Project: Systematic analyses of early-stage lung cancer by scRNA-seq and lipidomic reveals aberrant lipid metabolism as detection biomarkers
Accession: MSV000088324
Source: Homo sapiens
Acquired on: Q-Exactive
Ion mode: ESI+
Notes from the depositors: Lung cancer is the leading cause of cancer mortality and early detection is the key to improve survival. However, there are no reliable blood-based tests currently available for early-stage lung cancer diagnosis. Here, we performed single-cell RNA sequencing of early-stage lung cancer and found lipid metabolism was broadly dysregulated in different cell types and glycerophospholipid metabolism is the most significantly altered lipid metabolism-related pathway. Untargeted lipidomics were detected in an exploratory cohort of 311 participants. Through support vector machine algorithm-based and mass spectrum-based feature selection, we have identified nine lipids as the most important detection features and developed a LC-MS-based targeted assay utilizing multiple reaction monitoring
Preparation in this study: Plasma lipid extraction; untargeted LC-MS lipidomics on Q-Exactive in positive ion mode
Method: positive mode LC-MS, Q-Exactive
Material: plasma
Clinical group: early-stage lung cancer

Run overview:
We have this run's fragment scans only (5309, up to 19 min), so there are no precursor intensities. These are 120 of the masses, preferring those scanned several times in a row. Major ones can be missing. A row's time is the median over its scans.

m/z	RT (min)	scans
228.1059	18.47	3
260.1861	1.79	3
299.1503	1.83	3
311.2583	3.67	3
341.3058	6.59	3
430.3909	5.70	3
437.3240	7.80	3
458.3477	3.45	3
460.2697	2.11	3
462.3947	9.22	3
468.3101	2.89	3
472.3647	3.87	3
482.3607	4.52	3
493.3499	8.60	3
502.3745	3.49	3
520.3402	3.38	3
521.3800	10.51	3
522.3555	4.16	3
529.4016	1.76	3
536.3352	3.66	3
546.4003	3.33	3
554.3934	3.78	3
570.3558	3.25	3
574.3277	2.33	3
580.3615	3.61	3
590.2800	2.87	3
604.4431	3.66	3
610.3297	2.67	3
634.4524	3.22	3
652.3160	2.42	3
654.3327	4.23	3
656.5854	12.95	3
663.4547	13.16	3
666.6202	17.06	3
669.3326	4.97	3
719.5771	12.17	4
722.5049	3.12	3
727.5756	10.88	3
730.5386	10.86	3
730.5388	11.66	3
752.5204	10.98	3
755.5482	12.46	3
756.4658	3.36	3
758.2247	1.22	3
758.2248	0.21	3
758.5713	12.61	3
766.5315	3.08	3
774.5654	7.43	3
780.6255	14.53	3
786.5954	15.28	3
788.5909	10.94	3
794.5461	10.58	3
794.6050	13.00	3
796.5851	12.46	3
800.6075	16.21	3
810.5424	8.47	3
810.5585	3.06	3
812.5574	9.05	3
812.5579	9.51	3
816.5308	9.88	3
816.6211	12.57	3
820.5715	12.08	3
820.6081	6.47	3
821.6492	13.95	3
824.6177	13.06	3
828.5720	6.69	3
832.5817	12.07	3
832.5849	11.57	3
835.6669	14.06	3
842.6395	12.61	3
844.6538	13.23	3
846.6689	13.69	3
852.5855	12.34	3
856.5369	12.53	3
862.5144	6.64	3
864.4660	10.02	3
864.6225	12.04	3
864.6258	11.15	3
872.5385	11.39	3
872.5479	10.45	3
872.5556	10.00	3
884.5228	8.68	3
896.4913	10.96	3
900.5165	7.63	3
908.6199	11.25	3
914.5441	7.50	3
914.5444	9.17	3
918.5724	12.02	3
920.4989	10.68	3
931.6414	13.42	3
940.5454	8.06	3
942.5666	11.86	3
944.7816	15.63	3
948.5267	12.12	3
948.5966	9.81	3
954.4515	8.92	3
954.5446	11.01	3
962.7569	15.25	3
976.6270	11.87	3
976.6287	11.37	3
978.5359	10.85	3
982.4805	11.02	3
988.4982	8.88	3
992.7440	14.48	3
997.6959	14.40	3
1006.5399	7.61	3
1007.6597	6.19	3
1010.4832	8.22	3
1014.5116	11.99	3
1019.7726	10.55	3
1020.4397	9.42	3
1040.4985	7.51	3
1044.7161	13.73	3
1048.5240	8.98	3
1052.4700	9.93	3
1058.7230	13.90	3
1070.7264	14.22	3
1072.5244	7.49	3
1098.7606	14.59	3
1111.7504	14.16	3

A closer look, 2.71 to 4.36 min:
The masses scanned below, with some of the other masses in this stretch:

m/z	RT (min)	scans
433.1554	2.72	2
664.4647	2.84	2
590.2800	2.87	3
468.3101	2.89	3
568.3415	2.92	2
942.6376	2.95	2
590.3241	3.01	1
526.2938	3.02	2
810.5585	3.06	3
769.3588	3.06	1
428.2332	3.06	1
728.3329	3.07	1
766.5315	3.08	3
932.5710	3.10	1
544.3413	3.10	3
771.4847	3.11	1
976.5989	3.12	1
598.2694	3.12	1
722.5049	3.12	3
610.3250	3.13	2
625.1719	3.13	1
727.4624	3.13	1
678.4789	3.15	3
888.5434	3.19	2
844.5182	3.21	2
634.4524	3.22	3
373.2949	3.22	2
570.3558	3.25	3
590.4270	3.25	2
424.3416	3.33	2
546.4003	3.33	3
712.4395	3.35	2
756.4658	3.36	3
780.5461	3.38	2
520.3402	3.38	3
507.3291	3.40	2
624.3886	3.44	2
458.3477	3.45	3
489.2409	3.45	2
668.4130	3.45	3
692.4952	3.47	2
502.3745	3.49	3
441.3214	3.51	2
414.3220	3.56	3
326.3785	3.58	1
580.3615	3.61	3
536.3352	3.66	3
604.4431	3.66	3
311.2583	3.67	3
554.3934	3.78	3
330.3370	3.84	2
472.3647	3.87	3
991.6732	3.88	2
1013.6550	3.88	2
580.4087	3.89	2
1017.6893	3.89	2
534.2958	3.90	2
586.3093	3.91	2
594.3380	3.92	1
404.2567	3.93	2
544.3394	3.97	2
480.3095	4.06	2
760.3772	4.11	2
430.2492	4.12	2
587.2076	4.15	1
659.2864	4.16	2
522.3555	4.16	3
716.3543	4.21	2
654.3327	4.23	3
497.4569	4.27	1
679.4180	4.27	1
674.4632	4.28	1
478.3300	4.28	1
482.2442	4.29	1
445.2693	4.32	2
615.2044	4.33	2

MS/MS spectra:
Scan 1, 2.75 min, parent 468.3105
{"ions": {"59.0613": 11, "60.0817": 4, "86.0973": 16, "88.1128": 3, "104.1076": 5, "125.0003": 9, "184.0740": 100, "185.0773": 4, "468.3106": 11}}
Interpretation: Fragments are those of a lysophosphatidylcholine. Mass fits LPC 14:0, C22H46NO7P, as [M+H]+.
Peak formulas, by exact mass:
  468.3106 C22H47NO7P+ (precursor)
  125.0003 C2H6O4P+
  104.1076 C5H14NO+
  86.0973 C5H12N+

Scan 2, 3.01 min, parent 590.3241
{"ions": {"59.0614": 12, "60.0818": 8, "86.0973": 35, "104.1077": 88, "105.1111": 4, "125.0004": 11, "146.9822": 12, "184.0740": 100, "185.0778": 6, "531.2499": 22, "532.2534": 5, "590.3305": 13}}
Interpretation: Ion formula C30H50NNaO7P+; adduct and structure open. Likely class: Glycerophospholipids.
Peak formulas, by exact mass:
  590.3305 C30H50NNaO7P+ (precursor)
  531.2499 C27H41NaO7P+
  146.9822 C2H5NaO4P+
  104.1077 C5H14NO+
  86.0973 C5H12N+
  60.0818 C3H10N+

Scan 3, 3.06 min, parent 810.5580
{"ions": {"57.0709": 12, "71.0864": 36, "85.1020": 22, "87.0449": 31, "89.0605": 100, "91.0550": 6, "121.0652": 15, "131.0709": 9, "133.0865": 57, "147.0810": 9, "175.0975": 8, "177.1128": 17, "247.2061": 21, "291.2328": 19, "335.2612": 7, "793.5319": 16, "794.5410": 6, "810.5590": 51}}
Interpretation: [M+NH4]+ of C41H76O14; a weak lead is CCCCCCCCCc1ccc(OCCOCCOCCOCCOCCOCCOCCOCCOCCOCCOCCOCCOCCO)cc1 or something close to it.
Peak formulas, by exact mass:
  810.5590 C41H80NO14+ (precursor)
  793.5319 C41H77O14+
  335.2612 C21H35O3+
  291.2328 C19H31O2+
  247.2061 C17H27O+
  177.1128 C8H17O4+
  175.0975 C8H15O4+
  147.0810 C10H11O+
  133.0865 C6H13O3+
  131.0709 C6H11O3+
  121.0652 C8H9O+
  91.0550 C7H7+
  89.0605 C4H9O2+
  87.0449 C4H7O2+
  85.1020 C6H13+
  71.0864 C5H11+
  57.0709 C4H9+
Chance of each structure for C41H76O14 [M+NH4]+:
  CCCCCCCCCc1ccc(OCCOCCOCCOCCOCCOCCOCCOCCOCCOCCOCCOCCOCCO)cc1, p=0.23
  CCCCCCC(C)(C)c1ccc(OCCOCCOCCOCCOCCOCCOCCOCCOCCOCCOCCOCCOCCO)cc1, p=0.05
  CCC(C)CCC(CC)c1ccc(OCCOCCOCCOCCOCCOCCOCCOCCOCCOCCOCCOCCOCCO)cc1, p=0.05
  CCCCCC(C)(CC)c1ccc(OCCOCCOCCOCCOCCOCCOCCOCCOCCOCCOCCOCCOCCO)cc1, p=0.03
  none of these, p=0.64

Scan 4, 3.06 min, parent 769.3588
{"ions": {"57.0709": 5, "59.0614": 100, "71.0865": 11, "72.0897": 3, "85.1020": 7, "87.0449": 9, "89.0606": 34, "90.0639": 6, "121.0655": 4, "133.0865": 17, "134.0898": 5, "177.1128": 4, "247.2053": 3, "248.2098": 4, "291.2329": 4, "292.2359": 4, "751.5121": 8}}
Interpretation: Low-mass fragments fit 89.0606 C4H9O2+, 87.0449 C4H7O2+, 85.1020 C6H13+, 71.0865 C5H11+, 59.0614 C2H7N2+, 57.0709 C4H9+.

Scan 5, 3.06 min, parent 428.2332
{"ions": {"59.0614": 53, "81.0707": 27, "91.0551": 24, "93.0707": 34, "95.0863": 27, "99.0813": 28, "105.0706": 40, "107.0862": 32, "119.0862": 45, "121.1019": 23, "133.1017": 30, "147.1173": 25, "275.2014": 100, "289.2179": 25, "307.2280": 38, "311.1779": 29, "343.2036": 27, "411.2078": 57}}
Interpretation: Precursor loses NH3 to 411.2078. Candidate ion formulas, none certain: C27H30N3O2+, score 0.80. Under C27H30N3O2+: assigned ions: 411.2078 C27H27N2O2+, 311.1779 C19H23N2O2+, 147.1173 C11H15+, 133.1017 C10H13+, 121.1019 C9H13+, 119.0862 C9H11+, 107.0862 C8H11+, 105.0706 C8H9+, 99.0813 C6H11O+, 95.0863 C7H11+, 93.0707 C7H9+, 91.0551 C7H7+, 81.0707 C6H9+, 59.0614 C2H7N2+.

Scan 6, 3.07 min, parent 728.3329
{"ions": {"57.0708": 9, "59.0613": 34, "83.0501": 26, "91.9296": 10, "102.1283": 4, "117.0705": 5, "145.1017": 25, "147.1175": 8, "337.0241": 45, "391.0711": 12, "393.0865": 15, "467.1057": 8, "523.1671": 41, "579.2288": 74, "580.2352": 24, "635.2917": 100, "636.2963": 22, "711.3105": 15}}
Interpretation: Precursor loses NH3 to 711.3105. Low-mass fragments fit 59.0613 C2H7N2+, 57.0708 C4H9+.

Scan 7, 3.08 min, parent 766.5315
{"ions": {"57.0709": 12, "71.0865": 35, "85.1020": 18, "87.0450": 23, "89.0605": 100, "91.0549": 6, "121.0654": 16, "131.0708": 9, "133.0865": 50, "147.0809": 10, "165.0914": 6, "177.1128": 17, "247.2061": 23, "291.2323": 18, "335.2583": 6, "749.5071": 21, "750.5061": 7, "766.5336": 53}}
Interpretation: [M+NH4]+ of C39H72O13; a weak lead is CCCCCCCCCc1ccc(OCCOCCOCCOCCOCCOCCOCCOCCOCCOCCOCCOCCO)cc1 or something close to it.
Peak formulas, by exact mass:
  766.5336 C39H76NO13+ (precursor)
  750.5061 C38H72NO13+
  749.5071 C39H73O13+
  335.2583 C21H35O3+
  291.2323 C19H31O2+
  247.2061 C17H27O+
  177.1128 C8H17O4+
  165.0914 C10H13O2+
  147.0809 C10H11O+
  133.0865 C6H13O3+
  131.0708 C6H11O3+
  121.0654 C8H9O+
  91.0549 C7H7+
  89.0605 C4H9O2+
  87.0450 C4H7O2+
  85.1020 C6H13+
  71.0865 C5H11+
  57.0709 C4H9+
Chance of each structure for C39H72O13 [M+NH4]+:
  CCCCCCCCCc1ccc(OCCOCCOCCOCCOCCOCCOCCOCCOCCOCCOCCOCCO)cc1, p=0.33
  CCCCCCC(C)(C)c1ccc(OCCOCCOCCOCCOCCOCCOCCOCCOCCOCCOCCOCCO)cc1, p=0.04
  none of these, p=0.63

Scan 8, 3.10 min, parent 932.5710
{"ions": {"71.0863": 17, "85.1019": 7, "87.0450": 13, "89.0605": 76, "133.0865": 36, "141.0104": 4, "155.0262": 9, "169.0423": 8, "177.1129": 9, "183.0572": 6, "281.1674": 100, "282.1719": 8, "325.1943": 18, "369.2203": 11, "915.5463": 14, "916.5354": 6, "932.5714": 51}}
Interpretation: Precursor loses NH3 to 915.5463. Low-mass fragments fit 89.0605 C4H9O2+, 87.0450 C4H7O2+, 85.1019 C6H13+, 71.0863 C5H11+.

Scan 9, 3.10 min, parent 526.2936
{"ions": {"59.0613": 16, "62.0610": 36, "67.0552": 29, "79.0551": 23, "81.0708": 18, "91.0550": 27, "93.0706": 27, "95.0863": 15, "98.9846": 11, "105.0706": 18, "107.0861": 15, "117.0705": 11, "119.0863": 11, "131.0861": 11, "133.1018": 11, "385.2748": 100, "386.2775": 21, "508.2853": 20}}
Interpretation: Ion formula C27H45NO7P+; adduct and structure open. Likely class: Glycerophospholipids.
Peak formulas, by exact mass:
  508.2853 C27H43NO6P+
  133.1018 C10H13+
  131.0861 C10H11+
  119.0863 C9H11+
  117.0705 C9H9+
  107.0861 C8H11+
  105.0706 C8H9+
  98.9846 H4O4P+
  95.0863 C7H11+
  93.0706 C7H9+
  91.0550 C7H7+
  81.0708 C6H9+
  79.0551 C6H7+
  67.0552 C5H7+
  62.0610 C2H8NO+

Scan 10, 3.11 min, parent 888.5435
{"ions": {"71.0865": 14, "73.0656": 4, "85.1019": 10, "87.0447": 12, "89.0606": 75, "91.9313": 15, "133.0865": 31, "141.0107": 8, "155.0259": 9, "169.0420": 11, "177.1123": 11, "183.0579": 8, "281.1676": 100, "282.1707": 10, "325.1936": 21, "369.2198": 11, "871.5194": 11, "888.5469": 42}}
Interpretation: Precursor loses NH3 to 871.5194. Low-mass fragments fit 89.0606 C4H9O2+, 87.0447 C4H7O2+, 85.1019 C6H13+, 71.0865 C5H11+.

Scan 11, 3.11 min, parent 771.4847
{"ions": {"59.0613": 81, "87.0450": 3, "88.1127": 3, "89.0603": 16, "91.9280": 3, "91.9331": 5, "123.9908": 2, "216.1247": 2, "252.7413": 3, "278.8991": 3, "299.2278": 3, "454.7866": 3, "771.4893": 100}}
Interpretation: Comes out with scan 7, and the two masses fit one molecule, C39H72O13, as [M+NH4]+ there and [M+Na]+ here. That would make the ion C39H72NaO13+.

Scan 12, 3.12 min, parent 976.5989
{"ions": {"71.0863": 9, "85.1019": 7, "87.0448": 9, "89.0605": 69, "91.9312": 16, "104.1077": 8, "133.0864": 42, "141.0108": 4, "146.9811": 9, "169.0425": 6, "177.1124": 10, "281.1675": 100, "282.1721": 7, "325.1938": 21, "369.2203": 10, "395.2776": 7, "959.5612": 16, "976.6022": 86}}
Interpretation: Low-mass fragments fit 104.1077 C5H14NO+, 89.0605 C4H9O2+, 87.0448 C4H7O2+, 85.1019 C6H13+, 71.0863 C5H11+.

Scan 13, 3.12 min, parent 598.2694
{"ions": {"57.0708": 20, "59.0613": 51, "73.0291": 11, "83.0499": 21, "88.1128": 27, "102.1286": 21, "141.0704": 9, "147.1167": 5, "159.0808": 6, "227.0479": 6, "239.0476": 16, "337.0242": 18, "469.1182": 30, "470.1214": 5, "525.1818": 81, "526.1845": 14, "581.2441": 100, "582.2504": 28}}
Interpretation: Tentative composition C29H46NO8P2+.
Peak formulas, by exact mass:
  581.2441 C29H43O8P2+
  525.1818 C25H35O8P2+
  469.1182 C21H27O8P2+
  337.0242 C11H15O8P2+
  227.0479 C10H12O4P+
  159.0808 C11H11O+
  147.1167 C11H15+
  141.0704 C11H9+
  83.0499 C5H7O+
  73.0291 C3H5O2+
  57.0708 C4H9+

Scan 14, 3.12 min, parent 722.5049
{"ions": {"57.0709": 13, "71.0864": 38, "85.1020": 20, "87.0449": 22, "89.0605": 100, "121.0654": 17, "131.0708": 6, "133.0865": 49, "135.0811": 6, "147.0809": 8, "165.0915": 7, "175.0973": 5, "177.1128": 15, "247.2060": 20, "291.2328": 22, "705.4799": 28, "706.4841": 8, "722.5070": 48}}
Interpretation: [M+NH4]+ of C37H68O12; a weak lead is CCCCCCCCCc1ccc(OCCOCCOCCOCCOCCOCCOCCOCCOCCOCCOCCO)cc1 or something close to it. Likely class: Phenol ethers.
Peak formulas, by exact mass:
  722.5070 C37H72NO12+ (precursor)
  705.4799 C37H69O12+
  291.2328 C19H31O2+
  247.2060 C17H27O+
  177.1128 C8H17O4+
  175.0973 C8H15O4+
  165.0915 C10H13O2+
  147.0809 C10H11O+
  135.0811 C9H11O+
  133.0865 C6H13O3+
  131.0708 C6H11O3+
  121.0654 C8H9O+
  89.0605 C4H9O2+
  87.0449 C4H7O2+
  85.1020 C6H13+
  71.0864 C5H11+
  57.0709 C4H9+
Chance of each structure for C37H68O12 [M+NH4]+:
  CCCCCCCCCc1ccc(OCCOCCOCCOCCOCCOCCOCCOCCOCCOCCOCCO)cc1, p=0.37
  CCCCCCC(C)(C)c1ccc(OCCOCCOCCOCCOCCOCCOCCOCCOCCOCCOCCO)cc1, p=0.11
  CCC(C)CCC(CC)c1ccc(OCCOCCOCCOCCOCCOCCOCCOCCOCCOCCOCCO)cc1, p=0.06
  none of these, p=0.46

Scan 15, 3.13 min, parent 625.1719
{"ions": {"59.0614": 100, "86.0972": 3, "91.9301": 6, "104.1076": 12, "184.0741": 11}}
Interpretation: Low-mass fragments fit 104.1076 C5H14NO+, 59.0614 C2H7N2+.

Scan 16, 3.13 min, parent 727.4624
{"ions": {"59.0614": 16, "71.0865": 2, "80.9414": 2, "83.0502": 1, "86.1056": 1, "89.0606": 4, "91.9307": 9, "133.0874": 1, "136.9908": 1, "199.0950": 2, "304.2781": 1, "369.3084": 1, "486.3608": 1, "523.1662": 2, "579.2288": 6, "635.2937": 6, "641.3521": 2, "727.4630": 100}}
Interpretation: Elutes with scan 14, and together they fit one molecule, C37H68O12, as [M+NH4]+ there and [M+Na]+ here. The ion is then C37H68NaO12+.

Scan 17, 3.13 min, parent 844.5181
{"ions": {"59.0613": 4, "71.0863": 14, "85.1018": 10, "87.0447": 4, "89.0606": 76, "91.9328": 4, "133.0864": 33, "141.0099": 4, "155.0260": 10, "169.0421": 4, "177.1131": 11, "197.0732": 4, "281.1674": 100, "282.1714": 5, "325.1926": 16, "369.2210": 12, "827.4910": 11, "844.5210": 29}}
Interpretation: Precursor loses NH3 to 827.4910. Low-mass fragments fit 89.0606 C4H9O2+, 85.1018 C6H13+, 71.0863 C5H11+.

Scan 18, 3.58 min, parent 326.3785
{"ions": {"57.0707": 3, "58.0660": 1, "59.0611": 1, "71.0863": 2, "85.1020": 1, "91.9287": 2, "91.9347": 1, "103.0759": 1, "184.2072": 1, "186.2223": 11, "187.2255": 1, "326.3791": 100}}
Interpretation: [M]+ of C22H48N: Didecyl-dimethylammonium, CCCCCCCCCC[N+](C)(C)CCCCCCCCCC, or an isomer much like it. Likely class: Organonitrogen compounds.
Peak formulas, by exact mass:
  326.3791 C22H48N+ (precursor)
  186.2223 C12H28N+
  184.2072 C12H26N+
  85.1020 C6H13+
  71.0863 C5H11+
  58.0660 C3H8N+
  57.0707 C4H9+

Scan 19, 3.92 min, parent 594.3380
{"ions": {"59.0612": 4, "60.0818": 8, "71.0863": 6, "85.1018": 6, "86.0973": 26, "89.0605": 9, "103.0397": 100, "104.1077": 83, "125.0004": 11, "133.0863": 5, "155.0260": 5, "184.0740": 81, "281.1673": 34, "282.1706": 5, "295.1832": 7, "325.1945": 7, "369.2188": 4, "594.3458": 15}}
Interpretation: Low-mass fragments fit 104.1077 C5H14NO+, 103.0397 C4H7O3+, 89.0605 C4H9O2+, 86.0973 C5H12N+, 85.1018 C6H13+, 71.0863 C5H11+, 60.0818 C3H10N+.

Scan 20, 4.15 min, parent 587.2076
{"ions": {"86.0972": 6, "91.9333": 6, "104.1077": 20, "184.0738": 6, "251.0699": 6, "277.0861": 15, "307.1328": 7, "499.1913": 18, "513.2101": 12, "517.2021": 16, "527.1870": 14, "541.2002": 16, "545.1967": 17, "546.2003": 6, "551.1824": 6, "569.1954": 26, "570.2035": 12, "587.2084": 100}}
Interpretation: Precursor loses C2H2O to 545.1967, C2H4O2 to 527.1870, C2H2O3 to 513.2101. Candidate ion formulas, none certain: C32H31N2O9+, score 0.54. The first would be C32H30N2O9 as [M+H]+. Under C32H31N2O9+: assigned ions: 569.1954 C32H29N2O8+, 551.1824 C32H27N2O7+, 545.1967 C30H29N2O8+, 541.2002 C31H29N2O7+, 527.1870 C30H27N2O7+, 517.2021 C29H29N2O7+, 499.1913 C29H27N2O6+, 104.1077 C5H14NO+, 86.0972 C5H12N+.

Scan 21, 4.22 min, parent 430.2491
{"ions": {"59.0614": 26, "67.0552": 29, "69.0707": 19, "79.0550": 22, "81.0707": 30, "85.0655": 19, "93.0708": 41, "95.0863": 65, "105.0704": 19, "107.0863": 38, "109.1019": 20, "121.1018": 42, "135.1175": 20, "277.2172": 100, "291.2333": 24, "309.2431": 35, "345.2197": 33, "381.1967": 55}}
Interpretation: Low-mass fragments fit 135.1175 C10H15+, 121.1018 C9H13+, 109.1019 C8H13+, 107.0863 C8H11+, 105.0704 C8H9+, 95.0863 C7H11+, 93.0708 C7H9+, 81.0707 C6H9+, 79.0550 C6H7+, 69.0707 C5H9+, 67.0552 C5H7+, 59.0614 C2H7N2+. Candidate ion formulas, none certain: C27H32N3O2+, score 0.27.

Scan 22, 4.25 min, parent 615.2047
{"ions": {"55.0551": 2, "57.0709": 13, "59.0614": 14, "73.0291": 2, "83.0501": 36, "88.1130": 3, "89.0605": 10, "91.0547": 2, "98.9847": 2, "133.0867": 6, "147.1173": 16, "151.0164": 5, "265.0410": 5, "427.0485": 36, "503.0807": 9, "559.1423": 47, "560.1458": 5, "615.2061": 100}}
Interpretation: Precursor loses C4H8 to 559.1423. Low-mass fragments fit 89.0605 C4H9O2+, 88.1130 C5H14N+, 59.0614 C2H7N2+, 57.0709 C4H9+.

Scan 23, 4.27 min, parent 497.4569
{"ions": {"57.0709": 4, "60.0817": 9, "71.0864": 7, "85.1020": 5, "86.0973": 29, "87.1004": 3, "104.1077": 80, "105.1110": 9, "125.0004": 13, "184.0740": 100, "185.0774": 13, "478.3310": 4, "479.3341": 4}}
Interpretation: Low-mass fragments fit 104.1077 C5H14NO+, 86.0973 C5H12N+, 71.0864 C5H11+, 60.0817 C3H10N+.

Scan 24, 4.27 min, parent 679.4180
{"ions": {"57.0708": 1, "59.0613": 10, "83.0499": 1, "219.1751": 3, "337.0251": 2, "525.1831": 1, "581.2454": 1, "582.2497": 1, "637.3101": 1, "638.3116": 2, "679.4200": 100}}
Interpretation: Ion formula C39H60NaO8+; adduct and structure open. This ion alone may not settle the call.

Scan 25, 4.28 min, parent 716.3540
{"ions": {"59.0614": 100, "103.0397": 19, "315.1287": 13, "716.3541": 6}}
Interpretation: Low-mass fragments fit 103.0397 C4H7O3+, 59.0614 C2H7N2+.

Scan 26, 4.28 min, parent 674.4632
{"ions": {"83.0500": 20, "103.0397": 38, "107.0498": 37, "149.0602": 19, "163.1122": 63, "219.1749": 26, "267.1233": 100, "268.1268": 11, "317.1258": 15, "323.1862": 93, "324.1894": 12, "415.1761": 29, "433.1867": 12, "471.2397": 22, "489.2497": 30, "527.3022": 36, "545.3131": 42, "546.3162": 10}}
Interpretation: Likely CC(C)(C)c1cc(CCC(=O)OCC(CO)(CO)COC(=O)CCc2cc(C(C)(C)C)c(O)c(C(C)(C)C)c2)cc(C(C)(C)C)c1O (C39H60O8, [M+NH4]+). Likely class: Benzene and substituted derivatives.
Peak formulas, by exact mass:
  545.3131 C31H45O8+
  489.2497 C27H37O8+
  433.1867 C23H29O8+
  323.1862 C18H27O5+
  317.1258 C14H21O8+
  267.1233 C14H19O5+
  219.1749 C15H23O+ (*Cc1cc(C(C)(C)C)c(O)c(C(C)(C)C)c1)
  163.1122 C11H15O+
  149.0602 C9H9O2+
  107.0498 C7H7O+ hydroxybenzyl
  103.0397 C4H7O3+
  83.0500 C5H7O+
Chance of each structure for C39H60O8 [M+NH4]+:
  CC(C)(C)c1cc(CCC(=O)OCC(CO)(CO)COC(=O)CCc2cc(C(C)(C)C)c(O)c(C(C)(C)C)c2)cc(C(C)(C)C)c1O, p=0.75
  none of these, p=0.25

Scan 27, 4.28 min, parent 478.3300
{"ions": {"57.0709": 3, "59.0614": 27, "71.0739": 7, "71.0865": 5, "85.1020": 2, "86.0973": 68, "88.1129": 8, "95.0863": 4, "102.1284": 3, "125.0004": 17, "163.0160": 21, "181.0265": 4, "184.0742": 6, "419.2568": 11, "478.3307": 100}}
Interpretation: Probably LPC 16:0, C24H50NO7P, as [M+H-H2O]+.
Peak formulas, by exact mass:
  478.3307 C24H49NO6P+ (precursor)
  419.2568 C21H40O6P+
  181.0265 C5H10O5P+
  163.0160 C5H8O4P+
  125.0004 C2H6O4P+
  95.0863 C7H11+
  88.1129 C5H14N+
  86.0973 C5H12N+
  71.0865 C5H11+
  57.0709 C4H9+

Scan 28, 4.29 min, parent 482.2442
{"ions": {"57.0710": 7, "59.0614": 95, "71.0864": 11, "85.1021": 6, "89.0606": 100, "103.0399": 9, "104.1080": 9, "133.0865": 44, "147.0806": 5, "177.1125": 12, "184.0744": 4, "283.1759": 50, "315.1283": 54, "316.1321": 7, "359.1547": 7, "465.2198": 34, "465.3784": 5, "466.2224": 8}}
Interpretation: Tentative composition C23H42Cl2NO5+.
Peak formulas, by exact mass:
  465.2198 C23H39Cl2O5+
  147.0806 C10H11O+
  103.0399 C4H7O3+
  85.1021 C6H13+
  71.0864 C5H11+
  57.0710 C4H9+
Chance of each structure for C23H38Cl2O5 [M+NH4]+:
  CCCCCCCCCc1cc(Cl)c(OCCOCCOCCOCCO)c(Cl)c1 (in silico), p=0.16
  none of these, p=0.84

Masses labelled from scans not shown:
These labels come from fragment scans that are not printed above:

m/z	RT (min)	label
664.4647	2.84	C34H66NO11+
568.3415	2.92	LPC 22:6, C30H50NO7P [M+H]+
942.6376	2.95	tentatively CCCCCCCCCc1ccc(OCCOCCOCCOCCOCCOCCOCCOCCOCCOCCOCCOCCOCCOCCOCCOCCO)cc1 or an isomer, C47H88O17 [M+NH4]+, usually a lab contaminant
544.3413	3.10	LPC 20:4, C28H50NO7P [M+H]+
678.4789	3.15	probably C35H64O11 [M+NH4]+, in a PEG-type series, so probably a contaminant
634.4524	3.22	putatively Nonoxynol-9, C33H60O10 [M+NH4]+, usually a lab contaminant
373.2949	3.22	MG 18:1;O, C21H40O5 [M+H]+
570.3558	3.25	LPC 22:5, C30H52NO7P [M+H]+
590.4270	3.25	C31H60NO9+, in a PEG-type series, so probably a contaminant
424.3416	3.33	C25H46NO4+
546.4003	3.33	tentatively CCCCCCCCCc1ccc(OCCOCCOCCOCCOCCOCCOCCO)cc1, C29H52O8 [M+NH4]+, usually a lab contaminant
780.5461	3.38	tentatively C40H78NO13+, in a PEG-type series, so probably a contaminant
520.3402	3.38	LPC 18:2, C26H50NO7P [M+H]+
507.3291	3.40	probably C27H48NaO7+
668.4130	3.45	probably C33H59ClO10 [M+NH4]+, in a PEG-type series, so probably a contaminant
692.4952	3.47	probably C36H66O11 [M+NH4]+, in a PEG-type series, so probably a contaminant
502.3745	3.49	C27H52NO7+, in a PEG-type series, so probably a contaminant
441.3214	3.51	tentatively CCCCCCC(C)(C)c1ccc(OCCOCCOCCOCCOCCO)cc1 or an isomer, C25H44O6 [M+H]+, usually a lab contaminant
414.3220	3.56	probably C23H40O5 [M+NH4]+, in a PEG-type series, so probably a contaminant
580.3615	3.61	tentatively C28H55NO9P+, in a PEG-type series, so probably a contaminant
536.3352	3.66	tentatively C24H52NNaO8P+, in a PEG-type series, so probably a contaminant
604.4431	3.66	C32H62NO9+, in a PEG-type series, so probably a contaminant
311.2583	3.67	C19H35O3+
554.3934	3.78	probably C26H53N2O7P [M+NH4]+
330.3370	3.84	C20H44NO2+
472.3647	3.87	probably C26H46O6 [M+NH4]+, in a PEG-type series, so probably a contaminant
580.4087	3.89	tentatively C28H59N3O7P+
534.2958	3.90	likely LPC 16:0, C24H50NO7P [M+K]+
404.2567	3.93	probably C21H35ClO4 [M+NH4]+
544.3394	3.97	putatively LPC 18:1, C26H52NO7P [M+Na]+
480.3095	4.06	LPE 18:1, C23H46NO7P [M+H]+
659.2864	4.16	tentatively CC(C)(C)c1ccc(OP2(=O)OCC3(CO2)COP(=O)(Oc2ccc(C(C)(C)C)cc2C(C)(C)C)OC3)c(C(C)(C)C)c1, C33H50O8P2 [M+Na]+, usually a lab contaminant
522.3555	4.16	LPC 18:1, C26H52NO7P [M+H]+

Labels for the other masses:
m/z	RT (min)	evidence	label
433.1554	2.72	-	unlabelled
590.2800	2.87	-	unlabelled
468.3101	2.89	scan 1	LPC 14:0, C22H46NO7P [M+H]+
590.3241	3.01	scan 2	C30H50NNaO7P+
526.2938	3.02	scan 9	C27H45NO7P+
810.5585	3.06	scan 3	tentatively CCCCCCCCCc1ccc(OCCOCCOCCOCCOCCOCCOCCOCCOCCOCCOCCOCCOCCO)cc1 or an isomer, C41H76O14 [M+NH4]+, usually a lab contaminant
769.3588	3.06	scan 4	unlabelled
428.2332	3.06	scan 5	unlabelled
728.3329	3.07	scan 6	unlabelled
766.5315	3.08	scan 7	tentatively CCCCCCCCCc1ccc(OCCOCCOCCOCCOCCOCCOCCOCCOCCOCCOCCOCCO)cc1 or an isomer, C39H72O13 [M+NH4]+, usually a lab contaminant
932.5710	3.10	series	likely an ethoxylated polymer, one of a series with steps of C2H4O
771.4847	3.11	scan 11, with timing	probably [M+Na]+ of the molecule that gives 766.5315 (C39H72O13), usually a lab contaminant
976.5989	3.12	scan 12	unlabelled
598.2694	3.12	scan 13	tentatively C29H46NO8P2+
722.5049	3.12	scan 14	tentatively CCCCCCCCCc1ccc(OCCOCCOCCOCCOCCOCCOCCOCCOCCOCCOCCO)cc1 or an isomer, C37H68O12 [M+NH4]+, usually a lab contaminant
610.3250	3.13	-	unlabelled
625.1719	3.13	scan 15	unlabelled
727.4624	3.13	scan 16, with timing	probably [M+Na]+ of the molecule that gives 722.5049 (C37H68O12), usually a lab contaminant
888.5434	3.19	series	likely an ethoxylated polymer, one of a series with steps of C2H4O
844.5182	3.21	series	likely an ethoxylated polymer, one of a series with steps of C2H4O
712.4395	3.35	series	likely an ethoxylated polymer, one of a series with steps of C2H4O
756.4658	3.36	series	likely an ethoxylated polymer, one of a series with steps of C2H4O
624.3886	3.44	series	likely an ethoxylated polymer, one of a series with steps of C2H4O
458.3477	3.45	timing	probably [M+NH4]+ of the molecule that gives 441.3214 (tentatively CCCCCCC(C)(C)c1ccc(OCCOCCOCCOCCOCCO)cc1 or an isomer), usually a lab contaminant
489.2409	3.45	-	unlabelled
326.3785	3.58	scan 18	Didecyl-dimethylammonium or an isomer, C22H48N [M]+, usually a lab contaminant
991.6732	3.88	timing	probably [2M+H]+ of the molecule that gives 534.2958 (likely LPC 16:0)
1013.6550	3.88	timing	probably [2M+Na]+ of the molecule that gives 534.2958 (likely LPC 16:0)
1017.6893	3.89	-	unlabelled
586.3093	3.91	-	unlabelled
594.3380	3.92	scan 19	unlabelled
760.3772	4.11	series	likely an ethoxylated polymer, one of a series with steps of C2H4O
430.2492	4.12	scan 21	unlabelled
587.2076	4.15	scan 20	unlabelled
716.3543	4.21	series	likely an ethoxylated polymer, one of a series with steps of C2H4O
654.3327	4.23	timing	probably [M+NH4]+ of the molecule that gives 659.2864 (C33H50O8P2), usually a lab contaminant
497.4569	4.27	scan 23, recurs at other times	unlabelled (perhaps background, or a peak's tail)
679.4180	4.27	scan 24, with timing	probably [M+Na]+ of the molecule that gives 674.4632 (C39H60O8), usually a lab contaminant
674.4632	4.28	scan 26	likely CC(C)(C)c1cc(CCC(=O)OCC(CO)(CO)COC(=O)CCc2cc(C(C)(C)C)c(O)c(C(C)(C)C)c2)cc(C(C)(C)C)c1O, C39H60O8 [M+NH4]+, usually a lab contaminant
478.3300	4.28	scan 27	likely LPC 16:0, C24H50NO7P [M+H-H2O]+
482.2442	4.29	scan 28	tentatively C23H42Cl2NO5+
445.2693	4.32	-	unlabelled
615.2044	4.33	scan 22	unlabelled

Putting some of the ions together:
- At 3.08 min, 2 masses probably come from one molecule, tentatively CCCCCCCCCc1ccc(OCCOCCOCCOCCOCCOCCOCCOCCOCCOCCOCCOCCO)cc1 or an isomer (C39H72O13), usually a lab contaminant: 766.5315 [M+NH4]+ and 771.4847 [M+Na]+.
- At 3.12 min, 2 masses probably come from one molecule, tentatively CCCCCCCCCc1ccc(OCCOCCOCCOCCOCCOCCOCCOCCOCCOCCOCCO)cc1 or an isomer (C37H68O12), usually a lab contaminant: 722.5049 [M+NH4]+ and 727.4624 [M+Na]+.
- At 3.51 min, 2 masses probably come from one molecule, tentatively CCCCCCC(C)(C)c1ccc(OCCOCCOCCOCCOCCO)cc1 or an isomer (C25H44O6), usually a lab contaminant: 441.3214 [M+H]+ and 458.3477 [M+NH4]+.
- At 3.90 min, 3 masses probably come from one molecule, likely LPC 16:0 (C24H50NO7P): 534.2958 [M+K]+, 991.6732 [2M+H]+ and 1013.6550 [2M+Na]+.
- At 4.16 min, 2 masses probably come from one molecule, tentatively CC(C)(C)c1ccc(OP2(=O)OCC3(CO2)COP(=O)(Oc2ccc(C(C)(C)C)cc2C(C)(C)C)OC3)c(C(C)(C)C)c1 (C33H50O8P2), usually a lab contaminant: 659.2864 [M+Na]+ and 654.3327 [M+NH4]+.
- At 4.28 min, 2 masses probably come from one molecule, likely CC(C)(C)c1cc(CCC(=O)OCC(CO)(CO)COC(=O)CCc2cc(C(C)(C)C)c(O)c(C(C)(C)C)c2)cc(C(C)(C)C)c1O (C39H60O8), usually a lab contaminant: 674.4632 [M+NH4]+ and 679.4180 [M+Na]+.